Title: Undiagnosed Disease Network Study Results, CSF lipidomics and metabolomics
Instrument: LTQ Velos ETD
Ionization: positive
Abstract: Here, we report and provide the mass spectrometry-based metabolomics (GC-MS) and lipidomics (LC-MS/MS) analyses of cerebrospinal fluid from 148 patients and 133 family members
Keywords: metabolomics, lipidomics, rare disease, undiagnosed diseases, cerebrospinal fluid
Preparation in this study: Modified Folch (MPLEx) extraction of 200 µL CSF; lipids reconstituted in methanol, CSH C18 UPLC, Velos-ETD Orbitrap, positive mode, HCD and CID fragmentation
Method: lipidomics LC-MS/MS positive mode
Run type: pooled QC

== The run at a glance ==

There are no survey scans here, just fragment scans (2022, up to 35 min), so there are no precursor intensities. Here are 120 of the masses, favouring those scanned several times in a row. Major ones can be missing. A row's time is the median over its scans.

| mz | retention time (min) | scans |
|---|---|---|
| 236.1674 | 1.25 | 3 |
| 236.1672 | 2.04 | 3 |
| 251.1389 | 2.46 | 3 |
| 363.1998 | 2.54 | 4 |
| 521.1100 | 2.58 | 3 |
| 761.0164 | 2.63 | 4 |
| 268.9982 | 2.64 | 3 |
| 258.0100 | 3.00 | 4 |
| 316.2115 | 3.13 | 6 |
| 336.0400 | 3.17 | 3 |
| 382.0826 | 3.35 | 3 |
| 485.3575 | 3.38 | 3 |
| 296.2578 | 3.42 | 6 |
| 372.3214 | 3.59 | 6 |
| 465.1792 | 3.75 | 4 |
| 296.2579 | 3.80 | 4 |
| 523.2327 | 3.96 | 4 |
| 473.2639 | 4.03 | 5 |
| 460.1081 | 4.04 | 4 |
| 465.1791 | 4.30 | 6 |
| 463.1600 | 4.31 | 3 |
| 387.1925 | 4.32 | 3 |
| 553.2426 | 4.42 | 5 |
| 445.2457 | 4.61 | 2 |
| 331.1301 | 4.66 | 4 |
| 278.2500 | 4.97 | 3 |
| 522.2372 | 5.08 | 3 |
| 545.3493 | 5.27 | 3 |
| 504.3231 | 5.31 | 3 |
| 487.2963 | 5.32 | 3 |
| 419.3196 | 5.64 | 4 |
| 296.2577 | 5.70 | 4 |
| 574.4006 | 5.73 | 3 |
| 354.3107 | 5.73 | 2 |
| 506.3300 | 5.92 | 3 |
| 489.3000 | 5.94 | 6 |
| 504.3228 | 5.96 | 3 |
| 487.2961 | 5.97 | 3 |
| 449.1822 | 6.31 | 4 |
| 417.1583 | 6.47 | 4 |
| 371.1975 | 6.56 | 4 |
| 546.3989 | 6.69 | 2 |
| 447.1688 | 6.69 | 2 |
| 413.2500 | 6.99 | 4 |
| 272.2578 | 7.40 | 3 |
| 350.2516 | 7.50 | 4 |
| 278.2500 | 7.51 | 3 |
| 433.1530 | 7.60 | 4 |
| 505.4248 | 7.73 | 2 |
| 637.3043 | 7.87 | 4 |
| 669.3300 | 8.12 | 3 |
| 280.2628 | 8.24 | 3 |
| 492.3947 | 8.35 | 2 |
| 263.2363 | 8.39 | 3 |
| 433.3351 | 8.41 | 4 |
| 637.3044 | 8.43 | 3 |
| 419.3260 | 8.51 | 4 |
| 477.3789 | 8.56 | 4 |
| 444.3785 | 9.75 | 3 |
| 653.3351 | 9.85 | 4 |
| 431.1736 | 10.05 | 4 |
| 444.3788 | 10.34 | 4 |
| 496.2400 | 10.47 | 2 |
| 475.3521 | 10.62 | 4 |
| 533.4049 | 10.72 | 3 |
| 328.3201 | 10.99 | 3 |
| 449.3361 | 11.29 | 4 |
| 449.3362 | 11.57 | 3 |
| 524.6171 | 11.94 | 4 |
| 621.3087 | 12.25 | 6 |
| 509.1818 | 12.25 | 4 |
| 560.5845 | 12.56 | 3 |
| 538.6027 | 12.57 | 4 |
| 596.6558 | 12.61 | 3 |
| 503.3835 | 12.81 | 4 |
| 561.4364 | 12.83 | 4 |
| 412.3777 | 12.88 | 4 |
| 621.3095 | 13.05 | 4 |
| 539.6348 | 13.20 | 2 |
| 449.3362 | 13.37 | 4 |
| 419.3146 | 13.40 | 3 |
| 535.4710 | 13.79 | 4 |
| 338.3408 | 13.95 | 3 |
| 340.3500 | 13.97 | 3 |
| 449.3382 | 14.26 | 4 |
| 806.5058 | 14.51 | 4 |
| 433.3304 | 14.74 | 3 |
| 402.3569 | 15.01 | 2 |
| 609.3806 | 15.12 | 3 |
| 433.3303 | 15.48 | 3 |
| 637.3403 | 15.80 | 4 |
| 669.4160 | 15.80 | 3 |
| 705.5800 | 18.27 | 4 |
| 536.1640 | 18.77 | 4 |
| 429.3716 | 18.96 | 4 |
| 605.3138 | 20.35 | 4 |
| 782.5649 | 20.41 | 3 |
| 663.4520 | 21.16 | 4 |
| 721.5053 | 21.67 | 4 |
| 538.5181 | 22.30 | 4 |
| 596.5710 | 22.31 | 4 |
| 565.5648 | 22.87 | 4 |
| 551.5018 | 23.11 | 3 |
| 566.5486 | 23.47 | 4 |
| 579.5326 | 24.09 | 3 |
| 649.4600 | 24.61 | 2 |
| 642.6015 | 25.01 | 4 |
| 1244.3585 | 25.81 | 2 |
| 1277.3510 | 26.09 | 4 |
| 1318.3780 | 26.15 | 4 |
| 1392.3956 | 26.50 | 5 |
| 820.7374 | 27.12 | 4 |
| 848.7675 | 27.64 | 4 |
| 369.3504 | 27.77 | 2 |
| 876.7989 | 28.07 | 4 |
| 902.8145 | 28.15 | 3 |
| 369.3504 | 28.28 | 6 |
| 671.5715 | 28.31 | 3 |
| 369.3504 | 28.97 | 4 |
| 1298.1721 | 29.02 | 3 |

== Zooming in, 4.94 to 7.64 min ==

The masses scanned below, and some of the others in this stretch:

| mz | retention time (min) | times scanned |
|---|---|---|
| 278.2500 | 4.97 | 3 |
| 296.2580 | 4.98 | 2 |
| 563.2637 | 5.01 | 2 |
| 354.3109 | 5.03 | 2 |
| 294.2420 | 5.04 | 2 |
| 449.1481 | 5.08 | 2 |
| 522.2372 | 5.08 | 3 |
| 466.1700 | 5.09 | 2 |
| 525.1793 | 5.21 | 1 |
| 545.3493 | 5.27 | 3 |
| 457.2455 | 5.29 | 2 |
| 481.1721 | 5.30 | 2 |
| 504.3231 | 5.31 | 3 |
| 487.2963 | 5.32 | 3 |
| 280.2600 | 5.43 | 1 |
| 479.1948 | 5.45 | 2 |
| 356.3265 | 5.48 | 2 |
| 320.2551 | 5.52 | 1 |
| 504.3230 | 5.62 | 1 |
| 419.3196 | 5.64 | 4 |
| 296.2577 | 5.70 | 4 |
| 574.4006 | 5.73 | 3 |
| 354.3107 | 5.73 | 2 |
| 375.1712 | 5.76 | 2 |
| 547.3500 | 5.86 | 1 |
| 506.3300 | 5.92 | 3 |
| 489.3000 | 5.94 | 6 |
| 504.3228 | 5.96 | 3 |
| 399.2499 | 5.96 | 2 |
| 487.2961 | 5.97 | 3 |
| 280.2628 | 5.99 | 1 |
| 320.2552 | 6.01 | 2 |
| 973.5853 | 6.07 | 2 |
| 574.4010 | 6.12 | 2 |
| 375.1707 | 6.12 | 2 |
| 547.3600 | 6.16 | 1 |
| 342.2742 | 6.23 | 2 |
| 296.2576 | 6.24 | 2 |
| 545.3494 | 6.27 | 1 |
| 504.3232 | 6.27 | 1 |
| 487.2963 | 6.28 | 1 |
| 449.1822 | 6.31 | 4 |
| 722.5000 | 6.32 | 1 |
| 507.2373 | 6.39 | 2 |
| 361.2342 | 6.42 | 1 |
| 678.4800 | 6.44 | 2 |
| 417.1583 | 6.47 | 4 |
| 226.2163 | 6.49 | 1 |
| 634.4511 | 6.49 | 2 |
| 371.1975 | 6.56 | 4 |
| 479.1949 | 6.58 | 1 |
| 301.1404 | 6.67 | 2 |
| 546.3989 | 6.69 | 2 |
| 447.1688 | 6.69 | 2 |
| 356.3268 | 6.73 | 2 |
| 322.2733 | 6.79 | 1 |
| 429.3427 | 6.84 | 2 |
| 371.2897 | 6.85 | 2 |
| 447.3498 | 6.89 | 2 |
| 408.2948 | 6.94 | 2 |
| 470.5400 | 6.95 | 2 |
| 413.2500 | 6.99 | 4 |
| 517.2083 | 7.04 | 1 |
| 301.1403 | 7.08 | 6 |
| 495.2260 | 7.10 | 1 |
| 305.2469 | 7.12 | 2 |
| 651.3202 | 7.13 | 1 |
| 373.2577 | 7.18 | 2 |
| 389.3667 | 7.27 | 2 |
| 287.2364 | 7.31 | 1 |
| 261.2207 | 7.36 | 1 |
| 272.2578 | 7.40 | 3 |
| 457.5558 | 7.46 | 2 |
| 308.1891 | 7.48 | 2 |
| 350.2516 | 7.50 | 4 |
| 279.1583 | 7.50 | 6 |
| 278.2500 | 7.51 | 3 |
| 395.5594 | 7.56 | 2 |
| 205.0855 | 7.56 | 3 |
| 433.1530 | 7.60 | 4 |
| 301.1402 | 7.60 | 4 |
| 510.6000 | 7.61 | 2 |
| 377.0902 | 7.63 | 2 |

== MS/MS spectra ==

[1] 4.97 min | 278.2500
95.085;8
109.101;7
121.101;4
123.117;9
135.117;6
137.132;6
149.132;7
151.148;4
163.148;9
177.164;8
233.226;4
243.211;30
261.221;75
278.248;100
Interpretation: Ion formula probably C18H32NO+.
Peaks:
278.248 C18H32NO+ (precursor)
261.221 C18H29O+ (loss of NH3)
243.211 C18H27+ (loss of H2O + NH3)
233.226 C17H29+ (loss of CH3NO)
177.164 C13H21+
163.148 C12H19+
151.148 C11H19+
149.132 C11H17+
137.132 C10H17+
135.117 C10H15+
123.117 C9H15+
121.101 C9H13+
109.101 C8H13+
95.085 C7H11+

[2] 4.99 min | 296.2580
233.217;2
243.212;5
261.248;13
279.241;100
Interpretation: Composition C18H34NO2+; not identified further. A better scan would help confirm this. Much of the strong signal is not assigned to this ion.

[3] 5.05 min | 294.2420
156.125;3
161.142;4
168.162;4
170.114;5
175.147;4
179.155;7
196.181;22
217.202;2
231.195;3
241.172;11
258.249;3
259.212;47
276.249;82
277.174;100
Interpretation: Composition C18H32NO2+; not identified further. A better scan would help confirm this. Much of the strong signal is not assigned to this ion.

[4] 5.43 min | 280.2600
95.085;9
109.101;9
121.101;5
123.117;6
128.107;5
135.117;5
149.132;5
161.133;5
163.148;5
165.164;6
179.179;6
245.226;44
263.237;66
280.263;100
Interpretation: Ion formula probably C18H34NO+.
Peaks:
280.263 C18H34NO+ (precursor)
263.237 C18H31O+ (loss of NH3)
245.226 C18H29+ (loss of H2O + NH3)
179.179 C13H23+
165.164 C12H21+
163.148 C12H19+
149.132 C11H17+
135.117 C10H15+
128.107 C7H14NO+
123.117 C9H15+
121.101 C9H13+
109.101 C8H13+
95.085 C7H11+

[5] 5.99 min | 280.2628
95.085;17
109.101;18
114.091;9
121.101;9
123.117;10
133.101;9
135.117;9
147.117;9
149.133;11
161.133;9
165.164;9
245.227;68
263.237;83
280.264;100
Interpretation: Probably FA 18:2 amide, C18H33NO, as [M+H]+.
Peaks:
280.264 C18H34NO+ (precursor)
263.237 C18H31O+ (loss of NH3)
245.227 C18H29+ (loss of H2O + NH3)
165.164 C12H21+
149.133 C11H17+
147.117 C11H15+
135.117 C10H15+
133.101 C10H13+
123.117 C9H15+
121.101 C9H13+
114.091 C6H12NO+
109.101 C8H13+
95.085 C7H11+

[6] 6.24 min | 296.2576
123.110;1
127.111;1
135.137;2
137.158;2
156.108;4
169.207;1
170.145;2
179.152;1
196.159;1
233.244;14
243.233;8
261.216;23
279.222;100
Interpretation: Composition C18H34NO2+; not identified further. A better scan would help confirm this.

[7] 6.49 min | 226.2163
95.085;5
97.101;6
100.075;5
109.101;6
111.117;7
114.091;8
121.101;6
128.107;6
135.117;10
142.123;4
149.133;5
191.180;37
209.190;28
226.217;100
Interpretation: Composition C14H28NO+; not identified further. Likely class: Fatty Acyls.
Peaks:
226.217 C14H28NO+ (precursor)
209.190 C14H25O+ (loss of NH3)
191.180 C14H23+ (loss of H2O + NH3)
149.133 C11H17+
142.123 C8H16NO+ (loss of C6H12)
128.107 C7H14NO+ (loss of C7H14)
121.101 C9H13+
114.091 C6H12NO+
111.117 C8H15+
109.101 C8H13+
100.075 C5H10NO+
97.101 C7H13+
95.085 C7H11+

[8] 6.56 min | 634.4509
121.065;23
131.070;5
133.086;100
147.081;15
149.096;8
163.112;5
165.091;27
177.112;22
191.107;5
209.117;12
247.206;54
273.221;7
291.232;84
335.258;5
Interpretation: [M+NH4]+ of C33H60O10; best candidate, uncertain: Nonoxynol-9, CCCCCCCCCc1ccc(OCCOCCOCCOCCOCCOCCOCCOCCOCCO)cc1.
Possible structures for C33H60O10 [M+NH4]+ (probability):
Nonoxynol-9, CCCCCCCCCc1ccc(OCCOCCOCCOCCOCCOCCOCCOCCOCCO)cc1 0.52
CCC(C)CCC(CC)c1ccc(OCCOCCOCCOCCOCCOCCOCCOCCOCCO)cc1 0.07
CCC(C)CC(C)(CC)c1ccc(OCCOCCOCCOCCOCCOCCOCCOCCOCCO)cc1 0.06
CCCCCCC(C)(C)c1ccc(OCCOCCOCCOCCOCCOCCOCCOCCOCCO)cc1 0.05
other 0.30
Peaks:
335.258 C21H35O3+
291.232 C19H31O2+
273.221 C19H29O+
247.206 C17H27O+
209.117 C12H17O3+
191.107 C12H15O2+
177.112 C8H17O4+
165.091 C10H13O2+
163.112 C11H15O+
149.096 C10H13O+
147.081 C10H11O+
133.086 C6H13O3+
131.070 C6H11O3+
121.065 C8H9O+

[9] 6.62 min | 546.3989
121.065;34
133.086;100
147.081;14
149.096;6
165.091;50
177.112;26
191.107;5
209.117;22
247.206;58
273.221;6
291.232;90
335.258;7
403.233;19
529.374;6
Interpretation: [M+NH4]+ of C29H52O8; a weak lead is CCCCCCCCCc1ccc(OCCOCCOCCOCCOCCOCCOCCO)cc1 or something close to it.
Possible structures for C29H52O8 [M+NH4]+ (probability):
CCCCCCCCCc1ccc(OCCOCCOCCOCCOCCOCCOCCO)cc1 0.21
CCCCCCC(C)(C)c1ccc(OCCOCCOCCOCCOCCOCCOCCO)cc1 0.17
other 0.62
Peaks:
529.374 C29H53O8+ (loss of NH3)
403.233 C20H35O8+
291.232 C19H31O2+
273.221 C19H29O+
247.206 C17H27O+
209.117 C12H17O3+
191.107 C12H15O2+
165.091 C10H13O2+
149.096 C10H13O+
147.081 C10H11O+
121.065 C8H9O+

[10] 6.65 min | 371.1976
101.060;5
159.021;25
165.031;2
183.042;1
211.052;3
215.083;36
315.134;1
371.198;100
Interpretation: Reads as metal adduct ion.

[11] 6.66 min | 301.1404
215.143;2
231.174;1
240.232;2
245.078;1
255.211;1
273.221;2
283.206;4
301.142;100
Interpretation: Composition C16H22NaO4+; not identified further. Another ion of the same compound would help confirm this.

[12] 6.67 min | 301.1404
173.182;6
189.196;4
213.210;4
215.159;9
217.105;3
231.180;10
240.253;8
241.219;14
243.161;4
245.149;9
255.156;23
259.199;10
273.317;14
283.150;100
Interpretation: Ion formula probably C16H22NaO4+. Another ion of the same compound would help confirm this.

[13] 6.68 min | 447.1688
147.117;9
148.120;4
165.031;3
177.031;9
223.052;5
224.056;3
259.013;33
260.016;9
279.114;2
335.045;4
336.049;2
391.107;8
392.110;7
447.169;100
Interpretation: Precursor loses C4H8 to 391.107. Small ions: 147.117 C11H15+.

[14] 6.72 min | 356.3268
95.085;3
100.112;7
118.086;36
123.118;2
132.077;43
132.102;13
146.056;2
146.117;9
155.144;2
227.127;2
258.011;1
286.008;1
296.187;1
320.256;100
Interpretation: Small ions: 146.117 C7H16NO2+, 132.102 C6H14NO2+, 118.086 C5H12NO2+, 100.112 C6H14N+.

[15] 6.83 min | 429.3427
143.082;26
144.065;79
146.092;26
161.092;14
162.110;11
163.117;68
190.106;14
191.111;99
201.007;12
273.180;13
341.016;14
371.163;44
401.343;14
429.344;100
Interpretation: Small ions: 161.092 C6H13N2O3+, 146.092 C5H12N3O2+, 144.065 C6H10NO3+, 143.082 C6H11N2O2+.

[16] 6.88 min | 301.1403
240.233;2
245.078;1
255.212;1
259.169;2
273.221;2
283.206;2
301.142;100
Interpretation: Composition C16H22NaO4+; not identified further. Another ion of the same compound would help confirm this.

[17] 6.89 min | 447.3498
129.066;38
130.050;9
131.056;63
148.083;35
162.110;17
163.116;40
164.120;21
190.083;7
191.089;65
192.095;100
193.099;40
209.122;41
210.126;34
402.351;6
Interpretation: Small ions: 130.050 C5H8NO3+, 129.066 C5H9N2O2+.

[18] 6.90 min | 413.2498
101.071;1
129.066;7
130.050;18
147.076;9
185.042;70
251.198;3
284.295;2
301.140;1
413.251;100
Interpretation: Small ions: 147.076 C5H11N2O3+, 130.050 C5H8NO3+, 129.066 C5H9N2O2+.

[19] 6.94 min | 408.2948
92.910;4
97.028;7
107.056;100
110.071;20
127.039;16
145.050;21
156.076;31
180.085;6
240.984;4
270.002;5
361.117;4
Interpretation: Small ions: 156.076 C6H10N3O2+, 145.050 C6H9O4+, 127.039 C6H7O3+, 110.071 C5H8N3+. Often a marker: 110.071 (histidine immonium); isomers are possible.

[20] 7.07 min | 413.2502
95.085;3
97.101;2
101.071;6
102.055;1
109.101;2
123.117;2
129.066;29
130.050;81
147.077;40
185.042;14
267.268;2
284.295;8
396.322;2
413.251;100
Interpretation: Small ions: 147.077 C5H11N2O3+, 130.050 C5H8NO3+, 129.066 C5H9N2O2+, 101.071 C4H9N2O+.

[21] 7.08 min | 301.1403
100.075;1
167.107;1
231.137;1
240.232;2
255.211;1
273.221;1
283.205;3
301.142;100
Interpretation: Composition C16H22NaO4+; not identified further. Another ion of the same compound would help confirm this.

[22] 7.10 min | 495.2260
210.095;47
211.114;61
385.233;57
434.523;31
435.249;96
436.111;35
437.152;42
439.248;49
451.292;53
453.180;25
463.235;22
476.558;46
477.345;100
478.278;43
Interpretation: Precursor loses C3H6 to 453.180.

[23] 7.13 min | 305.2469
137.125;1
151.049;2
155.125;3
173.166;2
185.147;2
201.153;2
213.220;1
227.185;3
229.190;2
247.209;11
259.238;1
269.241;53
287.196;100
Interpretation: Ion formula probably C20H33O2+. A better scan would help confirm this. Much of the strong signal is not assigned to this ion.

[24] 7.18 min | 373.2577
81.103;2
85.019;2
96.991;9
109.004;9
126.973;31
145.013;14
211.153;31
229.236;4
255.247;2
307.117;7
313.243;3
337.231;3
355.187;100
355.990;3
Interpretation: Composition C20H37O6+; not identified further. A better scan would help confirm this. Much of the strong signal is not assigned to this ion.

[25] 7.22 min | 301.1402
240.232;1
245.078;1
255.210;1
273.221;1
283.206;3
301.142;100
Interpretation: Ion formula probably C16H22NaO4+. Another ion of the same compound would help confirm this.

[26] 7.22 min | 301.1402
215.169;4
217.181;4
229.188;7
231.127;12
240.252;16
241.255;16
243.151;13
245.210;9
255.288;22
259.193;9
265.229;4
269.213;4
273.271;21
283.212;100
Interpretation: Ion formula probably C16H22NaO4+. Another ion of the same compound would help confirm this.

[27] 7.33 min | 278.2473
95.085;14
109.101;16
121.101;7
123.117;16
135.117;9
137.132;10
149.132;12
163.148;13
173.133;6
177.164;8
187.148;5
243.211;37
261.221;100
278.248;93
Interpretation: Composition C18H32NO+; not identified further.
Peaks:
278.248 C18H32NO+ (precursor)
261.221 C18H29O+ (loss of NH3)
243.211 C18H27+ (loss of H2O + NH3)
177.164 C13H21+
163.148 C12H19+
149.132 C11H17+
137.132 C10H17+
135.117 C10H15+
123.117 C9H15+
121.101 C9H13+
109.101 C8H13+
95.085 C7H11+

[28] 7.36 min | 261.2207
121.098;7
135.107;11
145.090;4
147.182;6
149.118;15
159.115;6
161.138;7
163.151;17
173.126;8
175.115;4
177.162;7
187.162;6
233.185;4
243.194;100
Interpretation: Ion formula probably C18H29O+. Another ion of the same compound would help confirm this. Much of the strong signal is not assigned to this ion.

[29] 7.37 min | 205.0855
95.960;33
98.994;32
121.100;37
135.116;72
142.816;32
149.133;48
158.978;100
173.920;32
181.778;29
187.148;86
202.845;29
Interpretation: Ion formula probably C12H13O3+. A better scan would help confirm this.

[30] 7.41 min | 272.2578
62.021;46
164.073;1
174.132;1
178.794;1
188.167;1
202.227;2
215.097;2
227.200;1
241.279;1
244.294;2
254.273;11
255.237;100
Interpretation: Ion formula probably C16H34NO2+. Much of the strong signal is not assigned to this ion.

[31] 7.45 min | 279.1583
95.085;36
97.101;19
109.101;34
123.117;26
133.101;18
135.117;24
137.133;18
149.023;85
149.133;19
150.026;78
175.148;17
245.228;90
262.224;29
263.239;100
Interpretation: Likely formula C16H22O4 ([M+H]+, ion C16H23O4+).
Peaks:
175.148 C13H19+
149.133 C11H17+
149.023 C8H5O3+
137.133 C10H17+
135.117 C10H15+
133.101 C10H13+
123.117 C9H15+
109.101 C8H13+
97.101 C7H13+
95.085 C7H11+

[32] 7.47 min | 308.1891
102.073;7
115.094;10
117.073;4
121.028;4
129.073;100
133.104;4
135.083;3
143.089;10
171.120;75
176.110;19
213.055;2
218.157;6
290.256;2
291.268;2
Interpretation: Tentative formulas, best first: C14H30NO4S+ 0.26.

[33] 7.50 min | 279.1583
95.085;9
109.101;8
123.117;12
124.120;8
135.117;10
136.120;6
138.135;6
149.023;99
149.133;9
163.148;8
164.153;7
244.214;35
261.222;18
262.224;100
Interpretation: Likely formula C16H22O4 ([M+H]+, ion C16H23O4+).

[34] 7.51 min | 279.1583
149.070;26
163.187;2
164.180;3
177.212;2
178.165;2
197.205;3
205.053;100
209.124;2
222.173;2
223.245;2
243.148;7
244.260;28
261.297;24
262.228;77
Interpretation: Composition C16H23O4+; not identified further. A better scan would help confirm this. Much of the strong signal is not assigned to this ion.

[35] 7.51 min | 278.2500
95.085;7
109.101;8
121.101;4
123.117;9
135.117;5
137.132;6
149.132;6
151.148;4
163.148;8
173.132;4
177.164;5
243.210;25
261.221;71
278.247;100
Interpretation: Ion formula probably C18H32NO+.
Peaks:
278.247 C18H32NO+ (precursor)
261.221 C18H29O+ (loss of NH3)
243.210 C18H27+ (loss of H2O + NH3)
177.164 C13H21+
163.148 C12H19+
151.148 C11H19+
149.132 C11H17+
137.132 C10H17+
135.117 C10H15+
123.117 C9H15+
121.101 C9H13+
109.101 C8H13+
95.085 C7H11+

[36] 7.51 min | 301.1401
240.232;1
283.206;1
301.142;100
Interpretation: Composition C16H22NaO4+; not identified further. Another ion of the same compound would help confirm this.

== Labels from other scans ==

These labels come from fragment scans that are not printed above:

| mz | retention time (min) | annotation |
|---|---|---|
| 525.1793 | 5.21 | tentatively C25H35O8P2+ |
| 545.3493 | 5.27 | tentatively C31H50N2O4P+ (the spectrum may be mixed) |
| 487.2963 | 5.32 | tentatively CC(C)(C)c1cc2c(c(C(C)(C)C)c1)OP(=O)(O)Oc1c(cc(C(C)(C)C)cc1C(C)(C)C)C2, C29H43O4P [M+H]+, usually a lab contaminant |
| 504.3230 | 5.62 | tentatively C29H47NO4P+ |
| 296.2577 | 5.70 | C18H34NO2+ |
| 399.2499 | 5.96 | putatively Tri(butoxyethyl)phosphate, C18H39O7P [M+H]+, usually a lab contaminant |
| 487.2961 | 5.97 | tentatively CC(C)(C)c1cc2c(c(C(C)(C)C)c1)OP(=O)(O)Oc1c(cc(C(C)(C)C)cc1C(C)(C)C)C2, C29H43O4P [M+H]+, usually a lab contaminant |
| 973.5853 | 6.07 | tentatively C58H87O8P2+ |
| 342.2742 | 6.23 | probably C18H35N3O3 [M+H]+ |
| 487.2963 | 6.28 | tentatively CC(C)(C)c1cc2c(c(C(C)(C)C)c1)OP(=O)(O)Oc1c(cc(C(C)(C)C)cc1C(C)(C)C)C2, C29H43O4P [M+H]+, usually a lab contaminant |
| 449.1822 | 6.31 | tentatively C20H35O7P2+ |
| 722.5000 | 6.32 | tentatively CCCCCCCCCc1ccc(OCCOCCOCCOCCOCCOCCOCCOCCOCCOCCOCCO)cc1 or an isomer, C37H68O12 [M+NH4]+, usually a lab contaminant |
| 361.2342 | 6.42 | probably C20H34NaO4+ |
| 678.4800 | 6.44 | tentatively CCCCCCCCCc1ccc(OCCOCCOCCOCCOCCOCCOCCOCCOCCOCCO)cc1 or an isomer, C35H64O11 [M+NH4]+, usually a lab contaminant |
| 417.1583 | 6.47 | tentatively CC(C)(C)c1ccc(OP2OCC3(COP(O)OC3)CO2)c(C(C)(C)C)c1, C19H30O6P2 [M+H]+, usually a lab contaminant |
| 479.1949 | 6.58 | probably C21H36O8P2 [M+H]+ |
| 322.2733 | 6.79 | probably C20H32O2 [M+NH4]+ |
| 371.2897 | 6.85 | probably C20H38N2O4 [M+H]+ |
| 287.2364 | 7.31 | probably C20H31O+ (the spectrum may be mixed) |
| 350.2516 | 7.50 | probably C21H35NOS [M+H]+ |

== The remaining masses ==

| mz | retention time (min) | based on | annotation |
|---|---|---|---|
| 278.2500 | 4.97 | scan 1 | tentatively C18H32NO+ |
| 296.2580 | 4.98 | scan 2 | probably C18H34NO2+ (the spectrum may be mixed) |
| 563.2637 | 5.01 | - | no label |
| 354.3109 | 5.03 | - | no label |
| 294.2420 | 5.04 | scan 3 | probably C18H32NO2+ (the spectrum may be mixed) |
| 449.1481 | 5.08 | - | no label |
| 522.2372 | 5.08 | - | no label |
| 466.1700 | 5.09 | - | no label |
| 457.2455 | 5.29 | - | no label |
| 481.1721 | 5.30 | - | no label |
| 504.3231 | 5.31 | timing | probably [M+NH4]+ of the molecule that gives 487.2963 (C29H43O4P), usually a lab contaminant |
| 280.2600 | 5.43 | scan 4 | tentatively C18H34NO+ |
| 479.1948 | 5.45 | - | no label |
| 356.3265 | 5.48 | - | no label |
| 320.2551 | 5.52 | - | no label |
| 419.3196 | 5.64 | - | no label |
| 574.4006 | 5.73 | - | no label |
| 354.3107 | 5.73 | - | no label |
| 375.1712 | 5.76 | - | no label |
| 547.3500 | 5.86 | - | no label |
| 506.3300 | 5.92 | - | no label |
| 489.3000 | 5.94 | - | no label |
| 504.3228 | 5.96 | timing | probably [M+NH4]+ of the molecule that gives 487.2961 (C29H43O4P), usually a lab contaminant |
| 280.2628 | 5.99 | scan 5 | likely FA 18:2 amide, C18H33NO [M+H]+ |
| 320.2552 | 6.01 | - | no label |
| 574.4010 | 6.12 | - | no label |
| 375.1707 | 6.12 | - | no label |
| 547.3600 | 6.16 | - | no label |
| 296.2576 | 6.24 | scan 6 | probably C18H34NO2+ |
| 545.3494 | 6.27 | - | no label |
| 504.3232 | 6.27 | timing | probably [M+NH4]+ of the molecule that gives 487.2963 (C29H43O4P), usually a lab contaminant |
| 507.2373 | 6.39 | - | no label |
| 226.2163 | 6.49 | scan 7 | C14H28NO+ |
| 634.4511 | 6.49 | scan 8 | tentatively Nonoxynol-9, C33H60O10 [M+NH4]+, usually a lab contaminant |
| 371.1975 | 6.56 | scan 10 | probably a metal adduct ion |
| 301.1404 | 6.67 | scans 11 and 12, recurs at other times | probably C16H22NaO4+ (perhaps background, or a peak's tail) |
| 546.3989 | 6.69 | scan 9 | tentatively CCCCCCCCCc1ccc(OCCOCCOCCOCCOCCOCCOCCO)cc1 or an isomer, C29H52O8 [M+NH4]+, usually a lab contaminant |
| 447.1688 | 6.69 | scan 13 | no label |
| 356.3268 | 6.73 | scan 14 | no label |
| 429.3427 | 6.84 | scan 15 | no label |
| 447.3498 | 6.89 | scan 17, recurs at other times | no label (perhaps background, or a peak's tail) |
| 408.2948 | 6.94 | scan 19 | no label |
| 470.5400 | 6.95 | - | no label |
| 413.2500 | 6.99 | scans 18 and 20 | no label |
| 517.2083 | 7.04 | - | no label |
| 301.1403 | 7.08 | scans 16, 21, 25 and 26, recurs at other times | probably C16H22NaO4+ (perhaps background, or a peak's tail) |
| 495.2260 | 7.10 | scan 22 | no label |
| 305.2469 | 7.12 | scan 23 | tentatively C20H33O2+ (the spectrum may be mixed) |
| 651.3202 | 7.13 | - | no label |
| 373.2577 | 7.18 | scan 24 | probably C20H37O6+ (the spectrum may be mixed) |
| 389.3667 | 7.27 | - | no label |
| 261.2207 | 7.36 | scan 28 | tentatively C18H29O+ (the spectrum may be mixed) |
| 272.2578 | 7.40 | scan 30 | tentatively C16H34NO2+ (the spectrum may be mixed) |
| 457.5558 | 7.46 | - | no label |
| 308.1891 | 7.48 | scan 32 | no label |
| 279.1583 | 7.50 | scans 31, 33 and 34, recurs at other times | probably C16H22O4 [M+H]+ (perhaps background, or a peak's tail) |
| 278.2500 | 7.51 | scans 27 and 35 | C18H32NO+ |
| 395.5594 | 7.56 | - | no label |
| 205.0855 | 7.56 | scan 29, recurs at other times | tentatively C12H13O3+ (perhaps background, or a peak's tail) |
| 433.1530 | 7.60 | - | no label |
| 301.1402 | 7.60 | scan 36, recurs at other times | probably C16H22NaO4+ (perhaps background, or a peak's tail) |
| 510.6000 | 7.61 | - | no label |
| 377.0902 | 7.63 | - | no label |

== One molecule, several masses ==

- At 5.32 min, 2 masses probably come from one molecule, tentatively CC(C)(C)c1cc2c(c(C(C)(C)C)c1)OP(=O)(O)Oc1c(cc(C(C)(C)C)cc1C(C)(C)C)C2 (C29H43O4P), usually a lab contaminant: 487.2963 [M+H]+ and 504.3231 [M+NH4]+.
- At 5.97 min, 2 masses probably come from one molecule, tentatively CC(C)(C)c1cc2c(c(C(C)(C)C)c1)OP(=O)(O)Oc1c(cc(C(C)(C)C)cc1C(C)(C)C)C2 (C29H43O4P), usually a lab contaminant: 487.2961 [M+H]+ and 504.3228 [M+NH4]+.
- At 6.28 min, 2 masses probably come from one molecule, tentatively CC(C)(C)c1cc2c(c(C(C)(C)C)c1)OP(=O)(O)Oc1c(cc(C(C)(C)C)cc1C(C)(C)C)C2 (C29H43O4P), usually a lab contaminant: 487.2963 [M+H]+ and 504.3232 [M+NH4]+.